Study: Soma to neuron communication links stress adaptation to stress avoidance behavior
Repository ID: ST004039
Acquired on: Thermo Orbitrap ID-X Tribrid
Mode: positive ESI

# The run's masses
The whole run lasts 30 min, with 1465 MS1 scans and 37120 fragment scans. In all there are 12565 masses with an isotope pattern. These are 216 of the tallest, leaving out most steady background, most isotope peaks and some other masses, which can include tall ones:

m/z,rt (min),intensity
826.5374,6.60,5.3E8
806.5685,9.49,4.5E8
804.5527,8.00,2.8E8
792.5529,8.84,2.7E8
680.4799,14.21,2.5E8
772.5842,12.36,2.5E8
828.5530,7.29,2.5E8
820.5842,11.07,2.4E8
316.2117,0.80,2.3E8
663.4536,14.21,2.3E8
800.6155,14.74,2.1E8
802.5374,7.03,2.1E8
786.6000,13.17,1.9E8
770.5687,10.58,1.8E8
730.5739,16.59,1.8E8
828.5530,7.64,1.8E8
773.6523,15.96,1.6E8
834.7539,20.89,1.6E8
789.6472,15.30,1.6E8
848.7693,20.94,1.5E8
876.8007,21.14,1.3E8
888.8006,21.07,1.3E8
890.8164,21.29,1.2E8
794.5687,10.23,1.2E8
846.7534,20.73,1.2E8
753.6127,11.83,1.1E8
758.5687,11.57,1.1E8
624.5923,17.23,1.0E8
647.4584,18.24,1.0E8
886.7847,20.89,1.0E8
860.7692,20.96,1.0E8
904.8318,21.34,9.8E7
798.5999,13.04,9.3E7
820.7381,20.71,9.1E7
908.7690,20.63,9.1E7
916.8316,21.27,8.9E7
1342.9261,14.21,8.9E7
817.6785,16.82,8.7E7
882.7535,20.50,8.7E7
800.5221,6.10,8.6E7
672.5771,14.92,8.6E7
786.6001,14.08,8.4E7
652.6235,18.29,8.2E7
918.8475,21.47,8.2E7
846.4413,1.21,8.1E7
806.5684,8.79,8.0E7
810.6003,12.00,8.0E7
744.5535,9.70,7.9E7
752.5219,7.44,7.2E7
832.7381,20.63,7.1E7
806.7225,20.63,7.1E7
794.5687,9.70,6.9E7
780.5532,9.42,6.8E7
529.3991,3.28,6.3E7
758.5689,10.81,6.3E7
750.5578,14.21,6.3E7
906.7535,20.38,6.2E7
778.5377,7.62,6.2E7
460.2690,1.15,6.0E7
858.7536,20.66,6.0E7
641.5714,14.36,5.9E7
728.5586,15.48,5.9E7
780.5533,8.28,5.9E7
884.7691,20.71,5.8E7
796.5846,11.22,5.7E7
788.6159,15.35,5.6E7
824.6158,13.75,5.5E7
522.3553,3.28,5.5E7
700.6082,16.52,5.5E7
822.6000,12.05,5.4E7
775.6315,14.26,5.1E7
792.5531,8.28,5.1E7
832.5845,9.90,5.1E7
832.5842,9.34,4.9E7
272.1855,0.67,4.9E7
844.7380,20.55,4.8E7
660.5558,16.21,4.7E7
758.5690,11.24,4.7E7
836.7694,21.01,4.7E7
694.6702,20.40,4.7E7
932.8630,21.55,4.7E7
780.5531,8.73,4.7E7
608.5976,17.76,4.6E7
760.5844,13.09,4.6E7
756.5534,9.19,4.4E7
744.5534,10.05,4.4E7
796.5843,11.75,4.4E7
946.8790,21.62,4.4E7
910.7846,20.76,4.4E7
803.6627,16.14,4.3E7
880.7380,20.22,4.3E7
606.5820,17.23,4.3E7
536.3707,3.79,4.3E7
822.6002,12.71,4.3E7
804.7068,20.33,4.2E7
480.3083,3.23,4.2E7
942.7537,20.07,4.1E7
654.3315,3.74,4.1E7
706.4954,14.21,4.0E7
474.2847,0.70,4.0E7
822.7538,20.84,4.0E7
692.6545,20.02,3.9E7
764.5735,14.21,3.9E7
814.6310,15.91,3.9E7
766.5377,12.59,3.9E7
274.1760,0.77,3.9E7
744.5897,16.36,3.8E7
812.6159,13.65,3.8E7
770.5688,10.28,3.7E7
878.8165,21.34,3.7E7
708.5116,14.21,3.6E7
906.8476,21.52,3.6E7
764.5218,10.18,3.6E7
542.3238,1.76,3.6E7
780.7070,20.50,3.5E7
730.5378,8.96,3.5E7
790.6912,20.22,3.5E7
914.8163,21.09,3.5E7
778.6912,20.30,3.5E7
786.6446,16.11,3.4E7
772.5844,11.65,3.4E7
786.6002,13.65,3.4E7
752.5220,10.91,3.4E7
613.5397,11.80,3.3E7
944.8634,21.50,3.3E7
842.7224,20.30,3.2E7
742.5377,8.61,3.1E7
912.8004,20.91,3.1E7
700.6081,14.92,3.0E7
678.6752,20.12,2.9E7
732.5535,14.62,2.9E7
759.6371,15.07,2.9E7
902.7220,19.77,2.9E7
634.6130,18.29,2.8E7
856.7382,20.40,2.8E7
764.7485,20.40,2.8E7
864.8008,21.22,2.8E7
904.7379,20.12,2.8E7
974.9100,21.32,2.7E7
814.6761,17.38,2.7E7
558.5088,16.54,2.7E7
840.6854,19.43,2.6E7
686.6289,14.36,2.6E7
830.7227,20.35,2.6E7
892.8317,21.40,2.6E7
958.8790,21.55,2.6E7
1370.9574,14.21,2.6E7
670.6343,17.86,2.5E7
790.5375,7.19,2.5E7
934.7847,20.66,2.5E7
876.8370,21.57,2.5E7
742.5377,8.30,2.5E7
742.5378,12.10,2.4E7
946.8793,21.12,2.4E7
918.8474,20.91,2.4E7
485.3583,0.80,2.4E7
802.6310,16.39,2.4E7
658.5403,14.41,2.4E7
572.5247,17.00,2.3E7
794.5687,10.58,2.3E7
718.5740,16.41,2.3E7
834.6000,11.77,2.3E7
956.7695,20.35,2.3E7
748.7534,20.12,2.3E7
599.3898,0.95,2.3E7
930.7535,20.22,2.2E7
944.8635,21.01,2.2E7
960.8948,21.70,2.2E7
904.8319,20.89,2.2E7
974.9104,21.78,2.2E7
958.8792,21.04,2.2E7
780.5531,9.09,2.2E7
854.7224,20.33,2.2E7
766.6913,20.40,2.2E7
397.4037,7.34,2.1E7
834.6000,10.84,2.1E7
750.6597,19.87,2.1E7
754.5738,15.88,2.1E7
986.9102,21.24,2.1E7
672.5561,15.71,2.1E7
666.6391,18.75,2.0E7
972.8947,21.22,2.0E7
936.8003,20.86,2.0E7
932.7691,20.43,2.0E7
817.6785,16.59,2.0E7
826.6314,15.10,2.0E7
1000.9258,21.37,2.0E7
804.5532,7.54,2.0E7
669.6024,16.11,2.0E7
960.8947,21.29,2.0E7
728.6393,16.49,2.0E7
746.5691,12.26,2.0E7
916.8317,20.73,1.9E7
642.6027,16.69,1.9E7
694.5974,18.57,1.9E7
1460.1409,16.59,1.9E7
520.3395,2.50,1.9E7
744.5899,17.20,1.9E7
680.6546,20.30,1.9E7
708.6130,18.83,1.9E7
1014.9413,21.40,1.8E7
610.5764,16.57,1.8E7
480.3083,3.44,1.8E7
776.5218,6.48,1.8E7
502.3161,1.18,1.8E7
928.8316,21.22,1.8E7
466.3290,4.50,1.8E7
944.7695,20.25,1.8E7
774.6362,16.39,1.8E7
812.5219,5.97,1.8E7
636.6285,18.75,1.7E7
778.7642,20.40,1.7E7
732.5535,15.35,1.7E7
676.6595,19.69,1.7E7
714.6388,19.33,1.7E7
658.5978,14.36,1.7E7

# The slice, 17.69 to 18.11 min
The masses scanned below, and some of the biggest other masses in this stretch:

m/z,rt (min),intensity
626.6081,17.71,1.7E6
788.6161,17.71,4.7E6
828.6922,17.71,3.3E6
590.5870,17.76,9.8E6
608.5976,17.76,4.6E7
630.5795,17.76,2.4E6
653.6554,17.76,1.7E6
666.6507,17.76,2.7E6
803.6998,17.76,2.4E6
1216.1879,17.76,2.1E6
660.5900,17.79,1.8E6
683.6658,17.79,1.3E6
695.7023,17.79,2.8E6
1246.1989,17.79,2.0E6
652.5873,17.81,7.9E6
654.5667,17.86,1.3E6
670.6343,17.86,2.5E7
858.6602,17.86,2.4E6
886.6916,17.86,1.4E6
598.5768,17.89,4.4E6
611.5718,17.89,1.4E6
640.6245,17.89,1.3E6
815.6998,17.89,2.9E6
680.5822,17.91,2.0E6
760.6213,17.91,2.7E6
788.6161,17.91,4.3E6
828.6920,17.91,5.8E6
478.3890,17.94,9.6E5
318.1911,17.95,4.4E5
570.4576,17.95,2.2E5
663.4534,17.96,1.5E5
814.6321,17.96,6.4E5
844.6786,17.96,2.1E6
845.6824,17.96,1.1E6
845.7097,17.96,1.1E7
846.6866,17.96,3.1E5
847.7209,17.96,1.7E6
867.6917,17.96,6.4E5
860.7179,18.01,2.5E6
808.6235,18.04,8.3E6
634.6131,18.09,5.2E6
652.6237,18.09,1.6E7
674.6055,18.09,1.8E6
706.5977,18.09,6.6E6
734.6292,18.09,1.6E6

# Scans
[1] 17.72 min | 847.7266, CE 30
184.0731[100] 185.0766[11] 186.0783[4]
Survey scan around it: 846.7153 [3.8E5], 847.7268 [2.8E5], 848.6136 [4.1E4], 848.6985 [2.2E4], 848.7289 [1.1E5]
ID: Best ion formula, uncertain: C48H100N2O7P+. Confidence 0.82.
Fragment ions:
184.0731 = C5H15NO4P+

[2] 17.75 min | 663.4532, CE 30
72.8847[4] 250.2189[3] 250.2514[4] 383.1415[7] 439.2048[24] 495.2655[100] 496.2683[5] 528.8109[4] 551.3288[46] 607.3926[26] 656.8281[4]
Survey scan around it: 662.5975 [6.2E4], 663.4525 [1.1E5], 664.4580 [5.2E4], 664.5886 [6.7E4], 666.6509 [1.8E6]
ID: C42H63O4P, seen as [M+H]+. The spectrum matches Tris(2,4-di-tert-butylphenyl)phosphate, CC(C)(C)c1ccc(OP(=O)(Oc2ccc(C(C)(C)C)cc2C(C)(C)C)Oc2ccc(C(C)(C)C)cc2C(C)(C)C)c(C(C)(C)C)c1 (MSI level 2). Belongs to Organic phosphoric acids and derivatives.
Fragment ions:
495.2655 = C30H40O4P+
551.3288 = C34H48O4P+

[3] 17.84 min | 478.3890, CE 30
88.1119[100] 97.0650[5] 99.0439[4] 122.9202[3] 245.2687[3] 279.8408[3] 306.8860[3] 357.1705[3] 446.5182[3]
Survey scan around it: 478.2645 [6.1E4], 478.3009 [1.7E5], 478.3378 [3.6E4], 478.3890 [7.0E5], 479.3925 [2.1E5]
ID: Best ion formula, uncertain: C29H52NO4+. Confidence 0.76.
Fragment ions:
88.1119 = C5H14N+
97.0650 = C6H9O+

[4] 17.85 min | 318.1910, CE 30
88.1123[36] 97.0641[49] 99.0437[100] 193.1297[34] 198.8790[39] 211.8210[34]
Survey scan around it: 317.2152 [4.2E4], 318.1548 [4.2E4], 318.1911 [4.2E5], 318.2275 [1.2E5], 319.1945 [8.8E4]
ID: Best ion formula, uncertain: C15H28NO6+. This scan alone may not settle the call. Confidence 0.81.
Fragment ions:
88.1123 = C5H14N+
97.0641 = C6H9O+
99.0437 = C5H7O2+

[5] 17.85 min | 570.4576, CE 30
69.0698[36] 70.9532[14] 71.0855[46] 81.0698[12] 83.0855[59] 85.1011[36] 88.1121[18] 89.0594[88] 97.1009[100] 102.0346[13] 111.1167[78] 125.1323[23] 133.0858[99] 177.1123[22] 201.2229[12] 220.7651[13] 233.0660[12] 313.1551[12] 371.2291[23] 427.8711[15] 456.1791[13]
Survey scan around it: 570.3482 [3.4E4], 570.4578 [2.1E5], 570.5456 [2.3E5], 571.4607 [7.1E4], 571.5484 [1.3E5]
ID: Likely formula C29H60O9 ([M+NH4]+, ion C29H64NO9+). Confidence 0.80. Likely class: Organooxygen compounds. The spectrum may be mixed.
Ranked candidates for C29H60O9 [M+NH4]+:
CCCCCCCCCCCCCOCCOCCOCCOCCOCCOCCOCCOCCO 0.14
CC(C)CCCCCCCCCCOCCOCCOCCOCCOCCOCCOCCOCCO 0.06
not listed 0.80
Fragment ions:
69.0698 = C5H9+
71.0855 = C5H11+
81.0698 = C6H9+
83.0855 = C6H11+
85.1011 = C6H13+
89.0594 = C4H9O2+
97.1009 = C7H13+
111.1167 = C8H15+
125.1323 = C9H17+
133.0858 = C6H13O3+
177.1123 = C8H17O4+

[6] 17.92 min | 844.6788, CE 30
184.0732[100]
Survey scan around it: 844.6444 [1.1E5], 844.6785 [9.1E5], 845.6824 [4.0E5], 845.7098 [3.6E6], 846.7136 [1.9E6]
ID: Likely formula C48H94NO8P ([M+H]+, ion C48H95NO8P+). Confidence 1.00. Likely class: Glycerophospholipids.
Fragment ions:
184.0732 = C5H15NO4P+

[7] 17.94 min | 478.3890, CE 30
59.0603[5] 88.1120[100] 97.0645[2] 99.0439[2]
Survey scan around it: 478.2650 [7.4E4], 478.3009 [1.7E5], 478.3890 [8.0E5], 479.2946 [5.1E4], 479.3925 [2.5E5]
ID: Best ion formula, uncertain: C29H52NO4+. Confidence 0.76.
Fragment ions:
88.1120 = C5H14N+

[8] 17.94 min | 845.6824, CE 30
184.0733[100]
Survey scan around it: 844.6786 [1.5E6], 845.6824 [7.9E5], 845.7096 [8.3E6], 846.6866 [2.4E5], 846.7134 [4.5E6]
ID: [M+H]+ of PC 40:1, C48H94NO8P. The selected precursor is its M+1 isotope peak. Confidence 0.93. The spectrum may be mixed.

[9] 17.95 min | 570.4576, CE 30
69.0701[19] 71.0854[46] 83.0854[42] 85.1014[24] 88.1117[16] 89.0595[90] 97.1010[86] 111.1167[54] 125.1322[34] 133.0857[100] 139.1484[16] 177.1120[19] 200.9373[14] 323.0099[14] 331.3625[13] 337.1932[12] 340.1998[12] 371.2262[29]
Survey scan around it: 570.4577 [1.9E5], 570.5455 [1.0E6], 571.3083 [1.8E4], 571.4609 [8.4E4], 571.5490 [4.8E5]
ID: Tentatively CCCCCCCCCCCCCOCCOCCOCCOCCOCCOCCOCCOCCO or a related isomer (C29H60O9, [M+NH4]+). Confidence 0.51. Likely class: Organooxygen compounds. The spectrum may be mixed.
Ranked candidates for C29H60O9 [M+NH4]+:
CCCCCCCCCCCCCOCCOCCOCCOCCOCCOCCOCCOCCO 0.12
CC(C)CCCCCCCCCCOCCOCCOCCOCCOCCOCCOCCOCCO 0.06
not listed 0.82
Fragment ions:
69.0701 = C5H9+
71.0854 = C5H11+
83.0854 = C6H11+
85.1014 = C6H13+
89.0595 = C4H9O2+
97.1010 = C7H13+
111.1167 = C8H15+
125.1322 = C9H17+
133.0857 = C6H13O3+
139.1484 = C10H19+
177.1120 = C8H17O4+
371.2262 = C16H35O9+

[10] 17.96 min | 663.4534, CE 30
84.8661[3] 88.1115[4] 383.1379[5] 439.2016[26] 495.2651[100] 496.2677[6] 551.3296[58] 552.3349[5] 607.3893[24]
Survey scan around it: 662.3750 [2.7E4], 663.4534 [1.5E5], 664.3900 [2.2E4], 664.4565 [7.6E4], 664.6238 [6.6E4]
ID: C42H63O4P, seen as [M+H]+. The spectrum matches Tris(2,4-di-tert-butylphenyl)phosphate, CC(C)(C)c1ccc(OP(=O)(Oc2ccc(C(C)(C)C)cc2C(C)(C)C)Oc2ccc(C(C)(C)C)cc2C(C)(C)C)c(C(C)(C)C)c1 (MSI level 2). Class: Organic acids and derivatives / Organic phosphoric acids and derivatives.
Fragment ions:
439.2016 = C26H32O4P+
495.2651 = C30H40O4P+
607.3893 = C38H56O4P+

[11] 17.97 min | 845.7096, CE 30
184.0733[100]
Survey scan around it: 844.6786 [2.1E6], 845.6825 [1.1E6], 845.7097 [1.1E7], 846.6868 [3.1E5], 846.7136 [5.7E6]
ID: The ion is C48H98N2O7P+. Confidence 0.98.
Fragment ions:
184.0733 = C5H15NO4P+

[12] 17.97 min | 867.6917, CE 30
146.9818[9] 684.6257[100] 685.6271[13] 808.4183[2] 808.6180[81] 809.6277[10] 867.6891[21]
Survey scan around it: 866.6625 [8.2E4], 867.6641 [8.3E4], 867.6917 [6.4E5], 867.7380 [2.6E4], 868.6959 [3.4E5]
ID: Probably SM 43:1;O3, C48H97N2O7P, as [M+Na]+. Confidence 0.79.
Fragment ions:
146.9818 = C2H5NaO4P+
808.6180 = C45H88NNaO7P+
867.6891 = precursor

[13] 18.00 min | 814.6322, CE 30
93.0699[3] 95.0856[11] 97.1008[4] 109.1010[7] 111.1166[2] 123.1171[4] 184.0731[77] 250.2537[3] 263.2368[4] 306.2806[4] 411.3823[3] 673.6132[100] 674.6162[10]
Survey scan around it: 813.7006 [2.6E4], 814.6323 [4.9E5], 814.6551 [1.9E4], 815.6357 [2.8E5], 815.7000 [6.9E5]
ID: The ion is C46H89NO8P+. Confidence 0.97. Likely class: Glycerophospholipids.
Fragment ions:
95.0856 = C7H11+
109.1010 = C8H13+
123.1171 = C9H15+
184.0731 = C5H15NO4P+
673.6132 = C44H81O4+

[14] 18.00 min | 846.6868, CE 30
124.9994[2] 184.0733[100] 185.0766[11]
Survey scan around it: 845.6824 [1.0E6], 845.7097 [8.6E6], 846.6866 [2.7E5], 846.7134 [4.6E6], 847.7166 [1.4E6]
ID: Tentatively the lipid PC 40:1 (C48H94NO8P, [M+H]+). The selected precursor is its M+2 isotope peak. Confidence 0.52. The spectrum may be mixed.

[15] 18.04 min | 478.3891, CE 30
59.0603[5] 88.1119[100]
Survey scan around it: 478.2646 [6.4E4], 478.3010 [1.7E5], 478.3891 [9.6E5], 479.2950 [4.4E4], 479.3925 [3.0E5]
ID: Best ion formula, uncertain: C29H52NO4+. Confidence 0.76.
Fragment ions:
88.1119 = C5H14N+

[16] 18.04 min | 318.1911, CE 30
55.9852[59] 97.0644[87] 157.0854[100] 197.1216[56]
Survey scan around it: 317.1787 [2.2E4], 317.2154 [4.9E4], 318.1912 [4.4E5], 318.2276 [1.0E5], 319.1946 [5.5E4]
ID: Best ion formula, uncertain: C15H28NO6+. This scan alone may not settle the call. Confidence 0.86.
Fragment ions:
97.0644 = C6H9O+
157.0854 = C8H13O3+

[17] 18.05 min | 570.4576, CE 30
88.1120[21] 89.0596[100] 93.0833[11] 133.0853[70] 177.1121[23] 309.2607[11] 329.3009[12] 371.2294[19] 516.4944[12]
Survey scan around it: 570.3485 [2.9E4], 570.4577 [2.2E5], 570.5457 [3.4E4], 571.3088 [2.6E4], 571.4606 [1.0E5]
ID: The ion is C29H64NO9+. Confidence 0.97. Likely class: Organooxygen compounds.
Fragment ions:
89.0596 = C4H9O2+
133.0853 = C6H13O3+
177.1121 = C8H17O4+

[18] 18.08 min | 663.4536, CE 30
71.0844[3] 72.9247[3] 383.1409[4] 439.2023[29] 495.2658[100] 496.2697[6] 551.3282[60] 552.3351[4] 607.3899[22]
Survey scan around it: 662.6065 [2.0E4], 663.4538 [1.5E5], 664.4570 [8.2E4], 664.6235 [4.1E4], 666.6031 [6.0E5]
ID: C42H63O4P, seen as [M+H]+. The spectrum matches Tris(2,4-di-tert-butylphenyl)phosphate, CC(C)(C)c1ccc(OP(=O)(Oc2ccc(C(C)(C)C)cc2C(C)(C)C)Oc2ccc(C(C)(C)C)cc2C(C)(C)C)c(C(C)(C)C)c1 (MSI level 2). Belongs to Organic acids and derivatives / Organic phosphoric acids and derivatives.
Fragment ions:
383.1409 = C22H24O4P+
439.2023 = C26H32O4P+
495.2658 = C30H40O4P+
551.3282 = C34H48O4P+
607.3899 = C38H56O4P+

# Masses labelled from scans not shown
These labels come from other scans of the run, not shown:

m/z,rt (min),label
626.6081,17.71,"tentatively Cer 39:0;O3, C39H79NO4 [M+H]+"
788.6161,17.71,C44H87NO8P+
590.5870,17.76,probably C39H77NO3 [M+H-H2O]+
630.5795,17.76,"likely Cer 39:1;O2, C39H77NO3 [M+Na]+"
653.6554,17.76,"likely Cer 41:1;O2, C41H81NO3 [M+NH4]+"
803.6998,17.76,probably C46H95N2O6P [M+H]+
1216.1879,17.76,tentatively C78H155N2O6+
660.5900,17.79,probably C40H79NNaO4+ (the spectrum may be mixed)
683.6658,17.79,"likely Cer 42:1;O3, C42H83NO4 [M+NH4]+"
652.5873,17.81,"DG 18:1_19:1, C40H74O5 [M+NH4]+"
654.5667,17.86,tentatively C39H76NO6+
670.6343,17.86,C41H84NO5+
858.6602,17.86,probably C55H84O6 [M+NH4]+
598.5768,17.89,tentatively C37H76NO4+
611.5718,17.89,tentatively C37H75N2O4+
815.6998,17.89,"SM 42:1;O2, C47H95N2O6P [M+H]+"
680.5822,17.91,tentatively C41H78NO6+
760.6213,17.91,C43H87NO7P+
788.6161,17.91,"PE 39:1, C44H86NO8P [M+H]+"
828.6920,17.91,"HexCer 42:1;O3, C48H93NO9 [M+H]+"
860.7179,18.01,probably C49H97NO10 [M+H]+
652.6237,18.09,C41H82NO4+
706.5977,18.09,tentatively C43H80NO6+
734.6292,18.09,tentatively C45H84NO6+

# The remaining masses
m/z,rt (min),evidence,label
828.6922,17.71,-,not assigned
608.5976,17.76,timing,probably [M+H]+ of the molecule that gives 630.5795 (likely Cer 39:1;O2)
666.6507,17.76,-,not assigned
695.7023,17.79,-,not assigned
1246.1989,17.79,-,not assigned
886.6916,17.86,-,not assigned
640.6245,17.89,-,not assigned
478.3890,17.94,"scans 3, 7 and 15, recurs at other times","tentatively C29H52NO4+ (perhaps background, or a peak's tail)"
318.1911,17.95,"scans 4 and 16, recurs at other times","tentatively C15H28NO6+ (perhaps background, or a peak's tail)"
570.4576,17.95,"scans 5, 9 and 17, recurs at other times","tentatively CCCCCCCCCCCCCOCCOCCOCCOCCOCCOCCOCCOCCO or an isomer, C29H60O9 [M+NH4]+ (the spectrum may be mixed), usually a lab contaminant (perhaps background, or a peak's tail)"
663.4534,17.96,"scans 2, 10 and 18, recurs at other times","putatively Tris(2,4-di-tert-butylphenyl)phosphate, C42H63O4P [M+H]+, usually a lab contaminant (perhaps background, or a peak's tail)"
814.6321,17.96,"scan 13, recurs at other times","C46H89NO8P+ (perhaps background, or a peak's tail)"
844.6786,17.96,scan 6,probably C48H94NO8P [M+H]+
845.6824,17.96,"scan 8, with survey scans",probably an isotope peak of 844.6786
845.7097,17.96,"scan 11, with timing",probably [M+H]+ of the molecule that gives 867.6917 (likely SM 43:1;O3)
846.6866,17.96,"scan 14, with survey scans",probably an isotope peak of 844.6786
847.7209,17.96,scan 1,tentatively C48H100N2O7P+
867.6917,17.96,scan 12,"likely SM 43:1;O3, C48H97N2O7P [M+Na]+"
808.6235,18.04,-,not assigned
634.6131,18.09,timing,probably [M+H-H2O]+ of the molecule that gives 652.6237 (C41H81NO4)
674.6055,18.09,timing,probably [M+Na]+ of the molecule that gives 652.6237 (C41H81NO4)

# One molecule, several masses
- At 17.76 min, 2 masses probably come from one molecule, likely Cer 39:1;O2 (C39H77NO3): 630.5795 [M+Na]+ and 608.5976 [M+H]+.
- At 17.96 min, 2 masses probably come from one molecule, likely SM 43:1;O3 (C48H97N2O7P): 867.6917 [M+Na]+ and 845.7097 [M+H]+.
- At 18.09 min, 3 masses probably come from one molecule, C41H81NO4: 652.6237 [M+H]+, 674.6055 [M+Na]+ and 634.6131 [M+H-H2O]+.